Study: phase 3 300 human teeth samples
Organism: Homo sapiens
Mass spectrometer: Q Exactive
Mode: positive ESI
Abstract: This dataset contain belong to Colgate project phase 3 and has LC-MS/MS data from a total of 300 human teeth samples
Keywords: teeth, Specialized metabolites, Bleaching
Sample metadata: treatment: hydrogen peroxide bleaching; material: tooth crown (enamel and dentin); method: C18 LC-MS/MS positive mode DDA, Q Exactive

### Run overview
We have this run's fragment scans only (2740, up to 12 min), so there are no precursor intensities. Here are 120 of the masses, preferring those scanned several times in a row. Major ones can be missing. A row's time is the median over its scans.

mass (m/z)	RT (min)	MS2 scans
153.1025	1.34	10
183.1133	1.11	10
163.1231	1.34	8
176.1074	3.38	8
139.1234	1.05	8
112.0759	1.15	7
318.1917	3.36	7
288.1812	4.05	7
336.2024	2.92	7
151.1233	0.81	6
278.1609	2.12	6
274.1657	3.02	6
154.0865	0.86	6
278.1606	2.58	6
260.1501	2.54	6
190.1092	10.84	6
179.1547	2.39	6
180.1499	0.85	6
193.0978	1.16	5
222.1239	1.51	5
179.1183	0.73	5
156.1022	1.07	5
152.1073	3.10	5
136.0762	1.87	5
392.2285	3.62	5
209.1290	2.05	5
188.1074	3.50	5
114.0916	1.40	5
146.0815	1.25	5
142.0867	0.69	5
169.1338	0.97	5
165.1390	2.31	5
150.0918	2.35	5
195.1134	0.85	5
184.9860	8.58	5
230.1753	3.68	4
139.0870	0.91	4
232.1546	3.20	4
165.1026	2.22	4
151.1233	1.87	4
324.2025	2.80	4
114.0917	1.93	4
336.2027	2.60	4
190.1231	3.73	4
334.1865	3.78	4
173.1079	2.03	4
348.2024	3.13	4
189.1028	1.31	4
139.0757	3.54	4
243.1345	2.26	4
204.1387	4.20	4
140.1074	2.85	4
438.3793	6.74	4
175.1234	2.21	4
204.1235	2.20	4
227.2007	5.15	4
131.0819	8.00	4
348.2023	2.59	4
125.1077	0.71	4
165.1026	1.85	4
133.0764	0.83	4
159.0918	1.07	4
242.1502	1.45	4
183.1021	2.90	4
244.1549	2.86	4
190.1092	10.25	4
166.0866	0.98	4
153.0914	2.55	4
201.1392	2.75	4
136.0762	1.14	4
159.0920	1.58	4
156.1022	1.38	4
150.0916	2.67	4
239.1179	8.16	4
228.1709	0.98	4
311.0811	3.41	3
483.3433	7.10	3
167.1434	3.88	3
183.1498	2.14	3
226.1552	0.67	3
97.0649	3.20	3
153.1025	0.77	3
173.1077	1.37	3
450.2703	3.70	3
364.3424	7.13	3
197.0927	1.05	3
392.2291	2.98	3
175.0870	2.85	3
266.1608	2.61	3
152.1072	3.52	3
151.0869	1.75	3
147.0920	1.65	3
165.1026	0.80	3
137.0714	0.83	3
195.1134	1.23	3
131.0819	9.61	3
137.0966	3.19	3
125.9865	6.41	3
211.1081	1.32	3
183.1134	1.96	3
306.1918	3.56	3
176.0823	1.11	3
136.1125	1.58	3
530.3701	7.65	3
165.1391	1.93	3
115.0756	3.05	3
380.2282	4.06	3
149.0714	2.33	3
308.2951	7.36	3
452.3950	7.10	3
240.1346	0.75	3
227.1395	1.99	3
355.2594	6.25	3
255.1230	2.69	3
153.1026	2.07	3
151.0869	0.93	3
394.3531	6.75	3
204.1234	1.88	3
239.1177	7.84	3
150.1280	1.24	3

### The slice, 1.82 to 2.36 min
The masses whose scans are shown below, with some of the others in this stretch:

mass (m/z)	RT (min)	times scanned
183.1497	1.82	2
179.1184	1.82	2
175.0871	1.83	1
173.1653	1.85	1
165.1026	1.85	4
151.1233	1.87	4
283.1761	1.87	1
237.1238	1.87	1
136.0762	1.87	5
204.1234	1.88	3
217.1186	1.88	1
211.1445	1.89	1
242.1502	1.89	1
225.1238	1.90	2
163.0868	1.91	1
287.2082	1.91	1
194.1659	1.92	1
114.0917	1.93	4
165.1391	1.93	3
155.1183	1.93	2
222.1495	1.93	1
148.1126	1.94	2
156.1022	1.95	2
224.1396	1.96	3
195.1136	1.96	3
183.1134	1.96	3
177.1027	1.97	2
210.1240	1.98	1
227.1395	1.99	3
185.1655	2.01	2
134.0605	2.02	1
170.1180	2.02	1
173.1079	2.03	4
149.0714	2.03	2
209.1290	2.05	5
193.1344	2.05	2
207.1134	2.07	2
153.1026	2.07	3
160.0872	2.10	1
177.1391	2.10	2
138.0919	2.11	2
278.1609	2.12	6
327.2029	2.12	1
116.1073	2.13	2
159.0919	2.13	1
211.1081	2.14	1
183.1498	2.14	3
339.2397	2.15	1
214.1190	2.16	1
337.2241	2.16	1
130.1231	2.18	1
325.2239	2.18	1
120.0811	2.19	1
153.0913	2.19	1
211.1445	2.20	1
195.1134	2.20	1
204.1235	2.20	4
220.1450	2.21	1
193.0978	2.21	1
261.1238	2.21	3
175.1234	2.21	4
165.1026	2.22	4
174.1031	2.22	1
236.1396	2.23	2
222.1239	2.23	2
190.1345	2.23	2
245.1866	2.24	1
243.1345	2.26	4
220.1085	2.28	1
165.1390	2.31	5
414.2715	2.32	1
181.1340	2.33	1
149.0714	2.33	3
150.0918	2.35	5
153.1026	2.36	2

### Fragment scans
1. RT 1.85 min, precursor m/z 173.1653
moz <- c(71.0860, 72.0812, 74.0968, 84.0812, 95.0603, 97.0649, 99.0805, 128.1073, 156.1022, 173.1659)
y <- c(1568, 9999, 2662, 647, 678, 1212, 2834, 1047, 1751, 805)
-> C9H21N2O+; most likely C9H20N2O as [M+H]+. No structure assigned. (p = 0.92).
Peak assignments:
- m/z 173.1659 C9H21N2O+ precursor
- m/z 128.1073 C7H14NO+ (C2H7N lost)
- m/z 99.0805 C6H11O+ (C3H10N2 lost)
- m/z 84.0812 C5H10N+ (C4H11NO lost)
- m/z 74.0968 C4H12N+ (C5H9NO lost)
- m/z 72.0812 C4H10N+
- m/z 71.0860 C5H11+

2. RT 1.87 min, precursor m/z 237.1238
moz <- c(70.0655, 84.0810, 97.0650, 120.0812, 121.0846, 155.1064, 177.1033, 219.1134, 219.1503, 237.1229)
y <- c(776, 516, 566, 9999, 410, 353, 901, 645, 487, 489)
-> C12H17N2O3+; most likely C12H16N2O3 as [M+H]+. No structure assigned. (p = 0.96).
Peak assignments:
- m/z 237.1229 C12H17N2O3+ precursor
- m/z 219.1134 C12H15N2O2+ (H2O lost)
- m/z 177.1033 C10H13N2O+ (C2H4O2 lost)
- m/z 120.0812 C8H10N+
- m/z 97.0650 C6H9O+
- m/z 84.0810 C5H10N+
- m/z 70.0655 C4H8N+

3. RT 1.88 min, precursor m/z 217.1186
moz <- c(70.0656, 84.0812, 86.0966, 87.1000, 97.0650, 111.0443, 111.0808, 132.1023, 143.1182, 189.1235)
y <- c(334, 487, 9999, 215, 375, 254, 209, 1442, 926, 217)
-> C9H17N2O4+; most likely C9H16N2O4 as [M+H]+. No structure assigned. (p = 0.99).
Peak assignments:
- m/z 143.1182 C7H15N2O+ (C2H2O3 lost)
- m/z 132.1023 C6H14NO2+ (C3H3NO2 lost)
- m/z 86.0966 C5H12N+
- m/z 84.0812 C5H10N+
Possible structures for C9H16N2O4 [M+H]+ (probability):
- 2-[(2-formamidoacetyl)amino]-4-methylpentanoic acid, CC(C)CC(NC(=O)CNC=O)C(=O)O 0.18
- not listed 0.82

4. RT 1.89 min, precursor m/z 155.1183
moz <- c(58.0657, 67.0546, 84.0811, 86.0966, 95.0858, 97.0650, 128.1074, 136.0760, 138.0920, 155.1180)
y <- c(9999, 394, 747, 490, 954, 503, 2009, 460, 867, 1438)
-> Composition C8H15N2O+; not identified further. (p = 1.00).
Peak assignments:
- m/z 155.1180 C8H15N2O+ precursor
- m/z 138.0920 C8H12NO+ (NH3 lost)
- m/z 128.1074 C7H14NO+ (HCN lost)
- m/z 97.0650 C6H9O+ (C2H6N2 lost)
- m/z 95.0858 C7H11+ (CH4N2O lost)
- m/z 86.0966 C5H12N+ (C3H3NO lost)
- m/z 84.0811 C5H10N+ (C3H5NO lost)
- m/z 58.0657 C3H8N+ (C5H7NO lost)

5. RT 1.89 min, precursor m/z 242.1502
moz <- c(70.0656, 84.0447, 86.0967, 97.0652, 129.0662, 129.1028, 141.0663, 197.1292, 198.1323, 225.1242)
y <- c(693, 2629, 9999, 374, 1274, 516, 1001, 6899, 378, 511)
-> Tentatively CC(C)CC1NC(=O)C(CCC(N)=O)NC1=O or a related isomer (C11H19N3O3, [M+H]+). (p = 0.50). Class: Carboxylic acids and derivatives.
Peak assignments:
- m/z 225.1242 C11H17N2O3+ (NH3 lost)
- m/z 197.1292 C10H17N2O2+ (CH3NO lost)
- m/z 141.0663 C6H9N2O2+
- m/z 129.1028 C6H13N2O+
- m/z 129.0662 C5H9N2O2+
- m/z 86.0967 C5H12N+
- m/z 84.0447 C4H6NO+
- m/z 70.0656 C4H8N+

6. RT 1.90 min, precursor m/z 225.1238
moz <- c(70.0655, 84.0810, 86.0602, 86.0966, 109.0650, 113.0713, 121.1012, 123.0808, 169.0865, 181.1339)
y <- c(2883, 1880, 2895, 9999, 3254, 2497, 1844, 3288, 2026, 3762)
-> Appears at about the same time as scan 5, and together they fit one molecule, C11H19N3O3, as [M+H]+ there and [M+H-NH3]+ here. That would make the ion C11H17N2O3+.
Peak assignments:
- m/z 181.1339 C10H17N2O+ (CO2 lost)
- m/z 169.0865 C9H13O3+ (C2H4N2 lost)
- m/z 123.0808 C8H11O+
- m/z 121.1012 C9H13+
- m/z 113.0713 C5H9N2O+
- m/z 109.0650 C7H9O+
- m/z 86.0966 C5H12N+
- m/z 86.0602 C4H8NO+
- m/z 84.0810 C5H10N+
- m/z 70.0655 C4H8N+

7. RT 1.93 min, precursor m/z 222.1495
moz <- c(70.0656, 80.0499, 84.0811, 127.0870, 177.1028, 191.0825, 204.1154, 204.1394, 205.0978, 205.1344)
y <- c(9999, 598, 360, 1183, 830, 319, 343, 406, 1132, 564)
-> Composition C13H20NO2+; not identified further. (p = 0.99).
Peak assignments:
- m/z 204.1394 C13H18NO+ (H2O lost)
- m/z 80.0499 C5H6N+
- m/z 70.0656 C4H8N+

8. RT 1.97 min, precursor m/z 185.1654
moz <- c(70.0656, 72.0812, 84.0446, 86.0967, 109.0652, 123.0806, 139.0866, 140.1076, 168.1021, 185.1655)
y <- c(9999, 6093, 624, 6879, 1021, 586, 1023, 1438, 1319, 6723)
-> Composition C10H21N2O+; not identified further. (p = 0.97). Class: Carboxylic acids and derivatives.
Peak assignments:
- m/z 185.1655 C10H21N2O+ precursor
- m/z 140.1076 C8H14NO+ (C2H7N lost)
- m/z 86.0967 C5H12N+ (C5H9NO lost)
- m/z 84.0446 C4H6NO+
- m/z 72.0812 C4H10N+
- m/z 70.0656 C4H8N+

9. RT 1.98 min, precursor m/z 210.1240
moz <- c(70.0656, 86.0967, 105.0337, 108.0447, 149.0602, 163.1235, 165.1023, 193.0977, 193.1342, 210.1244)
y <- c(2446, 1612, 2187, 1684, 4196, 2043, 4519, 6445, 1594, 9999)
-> Composition C10H16N3O2+; not identified further. (p = 0.90).
Peak assignments:
- m/z 210.1244 C10H16N3O2+ precursor
- m/z 193.0977 C10H13N2O2+ (NH3 lost)
- m/z 165.1023 C9H13N2O+ (CH3NO lost)
- m/z 149.0602 C9H9O2+ (CH7N3 lost)
- m/z 108.0447 C6H6NO+
- m/z 105.0337 C7H5O+
- m/z 86.0967 C5H12N+
- m/z 70.0656 C4H8N+

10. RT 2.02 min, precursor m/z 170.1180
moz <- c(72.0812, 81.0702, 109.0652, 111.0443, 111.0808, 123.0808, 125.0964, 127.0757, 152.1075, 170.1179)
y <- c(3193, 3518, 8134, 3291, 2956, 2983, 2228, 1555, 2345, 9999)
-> Composition C9H16NO2+; not identified further. (p = 1.00).
Peak assignments:
- m/z 170.1179 C9H16NO2+ precursor
- m/z 152.1075 C9H14NO+ (H2O lost)
- m/z 127.0757 C7H11O2+ (C2H5N lost)
- m/z 125.0964 C8H13O+ (CH3NO lost)
- m/z 123.0808 C8H11O+ (CH5NO lost)
- m/z 111.0808 C7H11O+ (C2H5NO lost)
- m/z 111.0443 C6H7O2+ (C3H9N lost)
- m/z 109.0652 C7H9O+ (C2H7NO lost)
- m/z 81.0702 C6H9+ (C3H7NO2 lost)
- m/z 72.0812 C4H10N+ (C5H6O2 lost)

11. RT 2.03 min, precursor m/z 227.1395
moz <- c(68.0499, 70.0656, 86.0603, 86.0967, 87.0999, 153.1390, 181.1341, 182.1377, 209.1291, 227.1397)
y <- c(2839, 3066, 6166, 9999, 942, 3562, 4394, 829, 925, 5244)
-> C11H19N2O3+; most likely C11H18N2O3 as [M+H]+. No structure assigned. (p = 0.94).
Peak assignments:
- m/z 227.1397 C11H19N2O3+ precursor
- m/z 209.1291 C11H17N2O2+ (H2O lost)
- m/z 181.1341 C10H17N2O+ (CH2O2 lost)
- m/z 153.1390 C9H17N2+ (C2H2O3 lost)
- m/z 86.0967 C5H12N+
- m/z 86.0603 C4H8NO+
- m/z 70.0656 C4H8N+
- m/z 68.0499 C4H6N+
Possible structures for C11H18N2O3 [M+H]+ (probability):
- CC(C)CC1NC(=O)C2C(O)CCN2C1=O 0.27
- cyclo(L-Leu-L-4-Hyp), CC(C)CC1NC(=O)C2CC(O)CN2C1=O 0.12
- cyclo(2-Hydroxy-Pro-Leu), CC(C)CC1NC(=O)C2(O)CCCN2C1=O 0.09
- CCC(C)C1NC(=O)C2C(O)CCN2C1=O 0.06
- CC(C)CC1N=C(O)C2CCC(O)N2C1=O 0.06
- not listed 0.40

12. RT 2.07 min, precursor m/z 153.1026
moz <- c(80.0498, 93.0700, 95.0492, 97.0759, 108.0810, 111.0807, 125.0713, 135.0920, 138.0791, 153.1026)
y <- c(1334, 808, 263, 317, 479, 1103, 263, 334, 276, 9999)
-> Composition C8H13N2O+; not identified further. (p = 0.99).
Peak assignments:
- m/z 153.1026 C8H13N2O+ precursor
- m/z 138.0791 C7H10N2O+•
- m/z 135.0920 C8H11N2+ (H2O lost)
- m/z 125.0713 C6H9N2O+ (C2H4 lost)
- m/z 111.0807 C7H11O+ (CH2N2 lost)
- m/z 108.0810 C7H10N+ (CH3NO lost)
- m/z 97.0759 C5H9N2+ (C3H4O lost)
- m/z 95.0492 C6H7O+ (C2H6N2 lost)
- m/z 93.0700 C7H9+ (CH4N2O lost)
- m/z 80.0498 C5H6N+ (C3H7NO lost)

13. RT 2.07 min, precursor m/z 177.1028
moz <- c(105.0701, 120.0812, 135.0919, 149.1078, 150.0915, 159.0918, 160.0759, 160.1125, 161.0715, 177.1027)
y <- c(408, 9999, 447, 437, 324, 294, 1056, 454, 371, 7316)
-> Composition C10H13N2O+; not identified further. (p = 0.99).
Peak assignments:
- m/z 177.1027 C10H13N2O+ precursor
- m/z 160.0759 C10H10NO+ (NH3 lost)
- m/z 149.1078 C9H13N2+ (CO lost)
- m/z 135.0919 C8H11N2+ (C2H2O lost)
- m/z 120.0812 C8H10N+ (C2H3NO lost)
- m/z 105.0701 C8H9+ (C2H4N2O lost)

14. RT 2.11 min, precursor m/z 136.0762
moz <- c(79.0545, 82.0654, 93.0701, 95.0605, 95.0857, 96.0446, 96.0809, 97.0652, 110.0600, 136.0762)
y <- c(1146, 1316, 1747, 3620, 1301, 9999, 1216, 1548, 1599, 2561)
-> Composition C8H10NO+; not identified further. (p = 0.95).
Peak assignments:
- m/z 136.0762 C8H10NO+ precursor
- m/z 110.0600 C6H8NO+ (C2H2 lost)
- m/z 97.0652 C6H9O+ (C2HN lost)
- m/z 96.0446 C5H6NO+ (C3H4 lost)
- m/z 93.0701 C7H9+ (HNCO lost)
- m/z 82.0654 C5H8N+ (C3H2O lost)
- m/z 79.0545 C6H7+ (C2H3NO lost)

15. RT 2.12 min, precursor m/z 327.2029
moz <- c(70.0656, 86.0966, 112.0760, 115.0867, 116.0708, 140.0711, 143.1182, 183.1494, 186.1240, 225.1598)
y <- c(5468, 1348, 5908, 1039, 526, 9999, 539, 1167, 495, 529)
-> C15H27N4O4+; most likely C15H26N4O4 as [M+H]+. No structure assigned. (p = 0.99).
Peak assignments:
- m/z 225.1598 C12H21N2O2+
- m/z 186.1240 C8H16N3O2+
- m/z 183.1494 C10H19N2O+
- m/z 143.1182 C7H15N2O+
- m/z 140.0711 C7H10NO2+
- m/z 116.0708 C5H10NO2+
- m/z 115.0867 C5H11N2O+
- m/z 112.0760 C6H10NO+
- m/z 86.0966 C5H12N+
- m/z 70.0656 C4H8N+

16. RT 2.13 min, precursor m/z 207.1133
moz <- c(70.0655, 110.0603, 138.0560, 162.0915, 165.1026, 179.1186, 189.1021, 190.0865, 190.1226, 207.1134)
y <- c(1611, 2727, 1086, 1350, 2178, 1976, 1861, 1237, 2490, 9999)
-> Composition C11H15N2O2+; not identified further. (p = 1.00).
Peak assignments:
- m/z 207.1134 C11H15N2O2+ precursor
- m/z 190.0865 C11H12NO2+ (NH3 lost)
- m/z 189.1021 C11H13N2O+ (H2O lost)
- m/z 179.1186 C10H15N2O+ (CO lost)
- m/z 165.1026 C9H13N2O+ (C2H2O lost)
- m/z 162.0915 C10H12NO+ (CH3NO lost)
- m/z 138.0560 C7H8NO2+ (C4H7N lost)
- m/z 110.0603 C6H8NO+ (C5H7NO lost)
- m/z 70.0655 C4H8N+

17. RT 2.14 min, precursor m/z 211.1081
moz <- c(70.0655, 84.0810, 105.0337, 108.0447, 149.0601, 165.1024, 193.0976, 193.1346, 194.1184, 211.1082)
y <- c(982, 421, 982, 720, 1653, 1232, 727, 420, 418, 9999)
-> Composition C10H15N2O3+; not identified further. (p = 0.99).
Peak assignments:
- m/z 211.1082 C10H15N2O3+ precursor
- m/z 193.0976 C10H13N2O2+ (H2O lost)
- m/z 165.1024 C9H13N2O+ (CH2O2 lost)
- m/z 149.0601 C9H9O2+ (CH6N2O lost)
- m/z 108.0447 C6H6NO+
- m/z 105.0337 C7H5O+
- m/z 84.0810 C5H10N+
- m/z 70.0655 C4H8N+

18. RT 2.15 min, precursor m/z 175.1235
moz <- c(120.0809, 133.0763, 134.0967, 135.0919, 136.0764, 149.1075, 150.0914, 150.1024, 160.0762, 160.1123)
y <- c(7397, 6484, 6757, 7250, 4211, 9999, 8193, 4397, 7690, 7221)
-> Composition C11H15N2+; not identified further. (p = 0.91).
Peak assignments:
- m/z 149.1075 C9H13N2+ (C2H2 lost)
- m/z 135.0919 C8H11N2+ (C3H4 lost)
- m/z 134.0967 C9H12N+ (C2H3N lost)
- m/z 133.0763 C8H9N2+ (C3H6 lost)
- m/z 120.0809 C8H10N+ (C3H5N lost)

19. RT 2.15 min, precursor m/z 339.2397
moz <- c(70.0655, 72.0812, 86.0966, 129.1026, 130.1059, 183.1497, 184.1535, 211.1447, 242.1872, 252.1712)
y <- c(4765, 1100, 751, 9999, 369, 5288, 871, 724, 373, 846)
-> C17H31N4O3+; most likely C17H30N4O3 as [M+H]+. No structure assigned. (p = 0.96).
Peak assignments:
- m/z 252.1712 C13H22N3O2+ (C4H9NO lost)
- m/z 211.1447 C11H19N2O2+
- m/z 183.1497 C10H19N2O+
- m/z 129.1026 C6H13N2O+
- m/z 86.0966 C5H12N+
- m/z 72.0812 C4H10N+
- m/z 70.0655 C4H8N+

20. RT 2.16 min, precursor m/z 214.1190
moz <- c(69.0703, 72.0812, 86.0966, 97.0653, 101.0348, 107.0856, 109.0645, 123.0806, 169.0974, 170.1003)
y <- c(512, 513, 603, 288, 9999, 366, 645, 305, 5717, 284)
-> C9H16N3O3+; most likely C9H15N3O3 as [M+H]+. No structure assigned. (p = 0.92).
Peak assignments:
- m/z 169.0974 C8H13N2O2+ (CH3NO lost)
- m/z 109.0645 C7H9O+
- m/z 101.0348 C3H5N2O2+
- m/z 86.0966 C5H12N+
- m/z 72.0812 C4H10N+
- m/z 69.0703 C5H9+

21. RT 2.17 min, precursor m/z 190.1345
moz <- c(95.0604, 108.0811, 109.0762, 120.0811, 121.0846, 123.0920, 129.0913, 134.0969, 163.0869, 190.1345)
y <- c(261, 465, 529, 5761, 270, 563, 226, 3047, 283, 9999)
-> Composition C11H16N3+; not identified further. (p = 0.94).
Peak assignments:
- m/z 190.1345 C11H16N3+ precursor
- m/z 134.0969 C9H12N+ (C2H4N2 lost)
- m/z 123.0920 C7H11N2+ (C4H5N lost)
- m/z 120.0811 C8H10N+ (C3H6N2 lost)
- m/z 109.0762 C6H9N2+ (C5H7N lost)
- m/z 108.0811 C7H10N+ (C4H6N2 lost)
- m/z 95.0604 C5H7N2+ (C6H9N lost)

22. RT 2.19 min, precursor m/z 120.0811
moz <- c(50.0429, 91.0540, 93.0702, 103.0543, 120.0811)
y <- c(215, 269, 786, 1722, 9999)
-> Composition C8H10N+; not identified further. (p = 1.00).
Peak assignments:
- m/z 120.0811 C8H10N+ precursor
- m/z 103.0543 C8H7+ (NH3 lost)
- m/z 93.0702 C7H9+ (HCN lost)
- m/z 91.0540 C7H7+ (CH3N lost)

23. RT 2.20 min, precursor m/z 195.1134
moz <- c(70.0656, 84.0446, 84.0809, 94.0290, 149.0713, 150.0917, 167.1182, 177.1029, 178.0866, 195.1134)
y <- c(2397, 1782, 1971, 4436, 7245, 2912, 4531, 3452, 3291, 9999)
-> Composition C10H15N2O2+; not identified further. (p = 0.92).
Peak assignments:
- m/z 195.1134 C10H15N2O2+ precursor
- m/z 178.0866 C10H12NO2+ (NH3 lost)
- m/z 177.1029 C10H13N2O+ (H2O lost)
- m/z 167.1182 C9H15N2O+ (CO lost)
- m/z 150.0917 C9H12NO+ (CH3NO lost)
- m/z 149.0713 C8H9N2O+ (C2H6O lost)
- m/z 94.0290 C5H4NO+
- m/z 84.0809 C5H10N+
- m/z 84.0446 C4H6NO+
- m/z 70.0656 C4H8N+

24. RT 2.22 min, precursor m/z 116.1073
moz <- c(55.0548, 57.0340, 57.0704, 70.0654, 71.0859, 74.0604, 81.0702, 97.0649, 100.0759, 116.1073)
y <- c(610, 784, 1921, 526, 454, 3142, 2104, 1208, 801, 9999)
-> Composition C6H14NO+; not identified further. (p = 1.00).
Peak assignments:
- m/z 116.1073 C6H14NO+ precursor
- m/z 100.0759 C5H10NO+ (CH4 lost)
- m/z 81.0702 C6H9+ (H2O + NH3 lost)
- m/z 74.0604 C3H8NO+ (C3H6 lost)
- m/z 71.0859 C5H11+ (CH3NO lost)
- m/z 70.0654 C4H8N+ (C2H6O lost)
- m/z 57.0704 C4H9+ (C2H5NO lost)
- m/z 57.0340 C3H5O+ (C3H9N lost)
- m/z 55.0548 C4H7+ (C2H7NO lost)

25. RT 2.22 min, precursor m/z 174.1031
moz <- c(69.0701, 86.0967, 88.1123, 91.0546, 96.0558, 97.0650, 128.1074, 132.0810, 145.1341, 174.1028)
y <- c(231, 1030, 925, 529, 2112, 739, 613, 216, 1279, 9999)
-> C10H12N3+; most likely C10H11N3 as [M+H]+. No structure assigned.

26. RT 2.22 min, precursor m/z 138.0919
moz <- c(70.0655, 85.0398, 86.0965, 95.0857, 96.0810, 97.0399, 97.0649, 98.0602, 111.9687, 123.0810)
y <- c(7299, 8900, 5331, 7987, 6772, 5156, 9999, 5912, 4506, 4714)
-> Composition C8H12NO+; not identified further. (p = 0.97).
Peak assignments:
- m/z 98.0602 C5H8NO+ (C3H4 lost)
- m/z 97.0649 C6H9O+ (C2H3N lost)
- m/z 96.0810 C6H10N+ (C2H2O lost)
- m/z 95.0857 C7H11+ (HNCO lost)
- m/z 70.0655 C4H8N+ (C4H4O lost)

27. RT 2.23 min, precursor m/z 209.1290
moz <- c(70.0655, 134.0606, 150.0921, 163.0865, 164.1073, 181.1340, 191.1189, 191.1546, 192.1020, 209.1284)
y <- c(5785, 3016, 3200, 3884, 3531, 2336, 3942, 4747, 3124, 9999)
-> Composition C11H17N2O2+; not identified further. (p = 0.97).
Peak assignments:
- m/z 209.1284 C11H17N2O2+ precursor
- m/z 192.1020 C11H14NO2+ (NH3 lost)
- m/z 191.1189 C11H15N2O+ (H2O lost)
- m/z 181.1340 C10H17N2O+ (CO lost)
- m/z 164.1073 C10H14NO+ (CH3NO lost)
- m/z 163.0865 C9H11N2O+ (C2H6O lost)
- m/z 150.0921 C9H12NO+ (C2H5NO lost)
- m/z 134.0606 C8H8NO+ (C3H9NO lost)
- m/z 70.0655 C4H8N+

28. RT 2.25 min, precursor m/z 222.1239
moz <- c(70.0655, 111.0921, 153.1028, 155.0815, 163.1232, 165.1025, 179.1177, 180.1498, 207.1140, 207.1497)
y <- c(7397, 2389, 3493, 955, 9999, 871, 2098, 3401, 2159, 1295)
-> Best ion formula, uncertain: C11H16N3O2+. (p = 0.84).
Peak assignments:
- m/z 179.1177 C10H15N2O+ (HNCO lost)
- m/z 165.1025 C9H13N2O+ (C2H3NO lost)
- m/z 163.1232 C10H15N2+ (CHNO2 lost)
- m/z 155.0815 C7H11N2O2+ (C4H5N lost)
- m/z 153.1028 C8H13N2O+ (C3H3NO lost)
- m/z 111.0921 C6H11N2+
- m/z 70.0655 C4H8N+

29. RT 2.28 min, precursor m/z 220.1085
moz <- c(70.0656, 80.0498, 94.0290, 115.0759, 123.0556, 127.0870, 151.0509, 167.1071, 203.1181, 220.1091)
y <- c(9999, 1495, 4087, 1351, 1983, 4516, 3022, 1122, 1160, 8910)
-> C11H14N3O2+; most likely C11H13N3O2 as [M+H]+. No structure assigned. (p = 0.84).
Peak assignments:
- m/z 220.1091 C11H14N3O2+ precursor
- m/z 151.0509 C7H7N2O2+ (C4H7N lost)
- m/z 127.0870 C6H11N2O+ (C5H3NO lost)
- m/z 123.0556 C6H7N2O+ (C5H7NO lost)
- m/z 115.0759 C6H11O2+
- m/z 94.0290 C5H4NO+
- m/z 80.0498 C5H6N+
- m/z 70.0656 C4H8N+
Possible structures for C11H13N3O2 [M+H]+ (probability):
- O=C(c1ccc[nH]1)N1CC(=O)N(C2CC2)C1 (in silico) 0.13
- not listed 0.87

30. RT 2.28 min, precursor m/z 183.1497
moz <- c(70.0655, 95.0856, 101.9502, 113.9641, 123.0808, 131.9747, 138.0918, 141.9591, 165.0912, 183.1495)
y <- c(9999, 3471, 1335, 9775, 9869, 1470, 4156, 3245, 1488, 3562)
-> Best ion formula, uncertain: C10H19N2O+. (p = 0.59).
Peak assignments:
- m/z 183.1495 C10H19N2O+ precursor
- m/z 138.0918 C8H12NO+ (C2H7N lost)
- m/z 123.0808 C8H11O+ (C2H8N2 lost)
- m/z 95.0856 C7H11+ (C3H8N2O lost)
- m/z 70.0655 C4H8N+
Possible structures for C10H18N2O [M+H]+ (probability):
- piperidin-1-yl(pyrrolidin-2-yl)methanone, O=C(C1CCCN1)N1CCCCC1 0.06
- N-cyclopentylpyrrolidine-2-carboxamide, O=C(NC1CCCC1)C1CCCN1 0.05
- not listed 0.89

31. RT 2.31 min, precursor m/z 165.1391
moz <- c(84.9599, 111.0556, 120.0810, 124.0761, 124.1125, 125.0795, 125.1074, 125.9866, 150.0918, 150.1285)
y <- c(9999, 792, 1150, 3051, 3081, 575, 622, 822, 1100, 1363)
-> Best ion formula, uncertain: C10H17N2+. A better scan would help confirm this. Some main peaks are unassigned, so the spectrum may be mixed.

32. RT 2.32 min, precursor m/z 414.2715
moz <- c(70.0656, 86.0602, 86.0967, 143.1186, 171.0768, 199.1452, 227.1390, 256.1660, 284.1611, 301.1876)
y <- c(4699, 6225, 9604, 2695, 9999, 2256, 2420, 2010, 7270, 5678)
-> C19H36N5O5+; most likely C19H35N5O5 as [M+H]+. No structure assigned. (p = 0.98).
Peak assignments:
- m/z 301.1876 C13H25N4O4+
- m/z 284.1611 C13H22N3O4+
- m/z 256.1660 C12H22N3O3+
- m/z 227.1390 C11H19N2O3+
- m/z 199.1452 C10H19N2O2+
- m/z 171.0768 C7H11N2O3+
- m/z 143.1186 C7H15N2O+
- m/z 86.0967 C5H12N+
- m/z 86.0602 C4H8NO+
- m/z 70.0656 C4H8N+

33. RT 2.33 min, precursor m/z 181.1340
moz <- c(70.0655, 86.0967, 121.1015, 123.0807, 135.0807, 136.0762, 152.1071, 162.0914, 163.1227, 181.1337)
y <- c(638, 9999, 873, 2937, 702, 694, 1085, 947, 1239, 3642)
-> Composition C10H17N2O+; not identified further. (p = 0.98).
Peak assignments:
- m/z 181.1337 C10H17N2O+ precursor
- m/z 163.1227 C10H15N2+ (H2O lost)
- m/z 152.1071 C9H14NO+ (CH3N lost)
- m/z 136.0762 C8H10NO+ (C2H7N lost)
- m/z 135.0807 C9H11O+ (CH6N2 lost)
- m/z 123.0807 C8H11O+ (C2H6N2 lost)
- m/z 121.1015 C9H13+ (CH4N2O lost)
- m/z 86.0967 C5H12N+ (C5H5NO lost)
- m/z 70.0655 C4H8N+

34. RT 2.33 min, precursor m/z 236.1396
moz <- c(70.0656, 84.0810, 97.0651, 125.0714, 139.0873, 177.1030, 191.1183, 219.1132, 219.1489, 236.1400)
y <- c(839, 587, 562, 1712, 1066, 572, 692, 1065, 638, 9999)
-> Composition C12H18N3O2+; not identified further. (p = 0.96).
Peak assignments:
- m/z 236.1400 C12H18N3O2+ precursor
- m/z 219.1132 C12H15N2O2+ (NH3 lost)
- m/z 191.1183 C11H15N2O+ (CH3NO lost)
- m/z 177.1030 C10H13N2O+ (C2H5NO lost)
- m/z 139.0873 C7H11N2O+ (C5H7NO lost)
- m/z 125.0714 C6H9N2O+
- m/z 97.0651 C6H9O+
- m/z 84.0810 C5H10N+
- m/z 70.0656 C4H8N+

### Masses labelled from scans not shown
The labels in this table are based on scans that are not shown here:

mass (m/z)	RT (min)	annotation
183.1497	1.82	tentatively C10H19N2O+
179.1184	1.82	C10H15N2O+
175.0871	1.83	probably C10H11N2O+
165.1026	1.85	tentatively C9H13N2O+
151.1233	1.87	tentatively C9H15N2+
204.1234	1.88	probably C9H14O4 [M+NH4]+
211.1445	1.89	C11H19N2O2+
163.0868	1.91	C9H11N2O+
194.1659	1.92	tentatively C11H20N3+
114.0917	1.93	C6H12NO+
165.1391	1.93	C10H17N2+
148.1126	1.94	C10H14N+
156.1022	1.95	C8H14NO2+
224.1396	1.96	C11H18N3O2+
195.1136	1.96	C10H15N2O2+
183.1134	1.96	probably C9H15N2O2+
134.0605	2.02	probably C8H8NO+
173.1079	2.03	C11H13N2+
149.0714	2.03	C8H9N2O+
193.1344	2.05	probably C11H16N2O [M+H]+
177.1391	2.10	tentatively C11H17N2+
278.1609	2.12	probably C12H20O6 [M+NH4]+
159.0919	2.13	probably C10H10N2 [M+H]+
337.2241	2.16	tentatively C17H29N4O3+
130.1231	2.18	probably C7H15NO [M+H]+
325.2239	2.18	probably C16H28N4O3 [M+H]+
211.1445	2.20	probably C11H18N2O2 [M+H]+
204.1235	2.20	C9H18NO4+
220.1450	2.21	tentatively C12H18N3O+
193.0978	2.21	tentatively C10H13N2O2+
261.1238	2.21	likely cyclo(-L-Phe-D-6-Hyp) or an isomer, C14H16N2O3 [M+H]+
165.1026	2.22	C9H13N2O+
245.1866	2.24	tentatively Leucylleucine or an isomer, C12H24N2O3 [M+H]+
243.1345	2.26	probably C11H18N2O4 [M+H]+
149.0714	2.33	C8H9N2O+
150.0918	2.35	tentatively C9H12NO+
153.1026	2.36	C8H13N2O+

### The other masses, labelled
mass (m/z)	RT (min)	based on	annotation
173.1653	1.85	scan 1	probably C9H20N2O [M+H]+
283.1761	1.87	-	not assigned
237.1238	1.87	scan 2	probably C12H16N2O3 [M+H]+
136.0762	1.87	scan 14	C8H10NO+
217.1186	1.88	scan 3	probably C9H16N2O4 [M+H]+
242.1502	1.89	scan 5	tentatively CC(C)CC1NC(=O)C(CCC(N)=O)NC1=O or an isomer, C11H19N3O3 [M+H]+
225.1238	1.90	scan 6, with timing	probably [M+H-NH3]+ of the molecule that gives 242.1502 (tentatively CC(C)CC1NC(=O)C(CCC(N)=O)NC1=O or an isomer)
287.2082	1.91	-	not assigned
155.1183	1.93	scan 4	C8H15N2O+
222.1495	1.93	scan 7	C13H20NO2+
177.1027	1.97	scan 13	C10H13N2O+
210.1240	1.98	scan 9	C10H16N3O2+
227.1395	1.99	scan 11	probably C11H18N2O3 [M+H]+
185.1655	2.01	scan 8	C10H21N2O+
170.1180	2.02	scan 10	C9H16NO2+
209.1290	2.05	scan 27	C11H17N2O2+
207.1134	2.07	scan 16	C11H15N2O2+
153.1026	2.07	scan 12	C8H13N2O+
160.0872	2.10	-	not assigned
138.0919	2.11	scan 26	C8H12NO+
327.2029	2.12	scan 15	probably C15H26N4O4 [M+H]+
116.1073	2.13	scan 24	C6H14NO+
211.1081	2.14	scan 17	C10H15N2O3+
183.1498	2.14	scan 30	tentatively C10H19N2O+
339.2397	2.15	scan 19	probably C17H30N4O3 [M+H]+
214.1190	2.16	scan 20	probably C9H15N3O3 [M+H]+
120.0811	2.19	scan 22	C8H10N+
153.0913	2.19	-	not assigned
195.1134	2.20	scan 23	C10H15N2O2+
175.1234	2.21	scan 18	C11H15N2+
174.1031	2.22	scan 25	probably C10H11N3 [M+H]+
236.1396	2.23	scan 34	C12H18N3O2+
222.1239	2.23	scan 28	tentatively C11H16N3O2+
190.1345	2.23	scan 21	C11H16N3+
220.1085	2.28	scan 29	probably C11H13N3O2 [M+H]+
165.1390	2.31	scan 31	tentatively C10H17N2+ (the spectrum may be mixed)
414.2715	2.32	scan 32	probably C19H35N5O5 [M+H]+
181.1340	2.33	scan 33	C10H17N2O+

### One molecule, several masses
- At 1.89 min, 2 masses probably come from one molecule, tentatively CC(C)CC1NC(=O)C(CCC(N)=O)NC1=O or an isomer (C11H19N3O3): 242.1502 [M+H]+ and 225.1238 [M+H-NH3]+.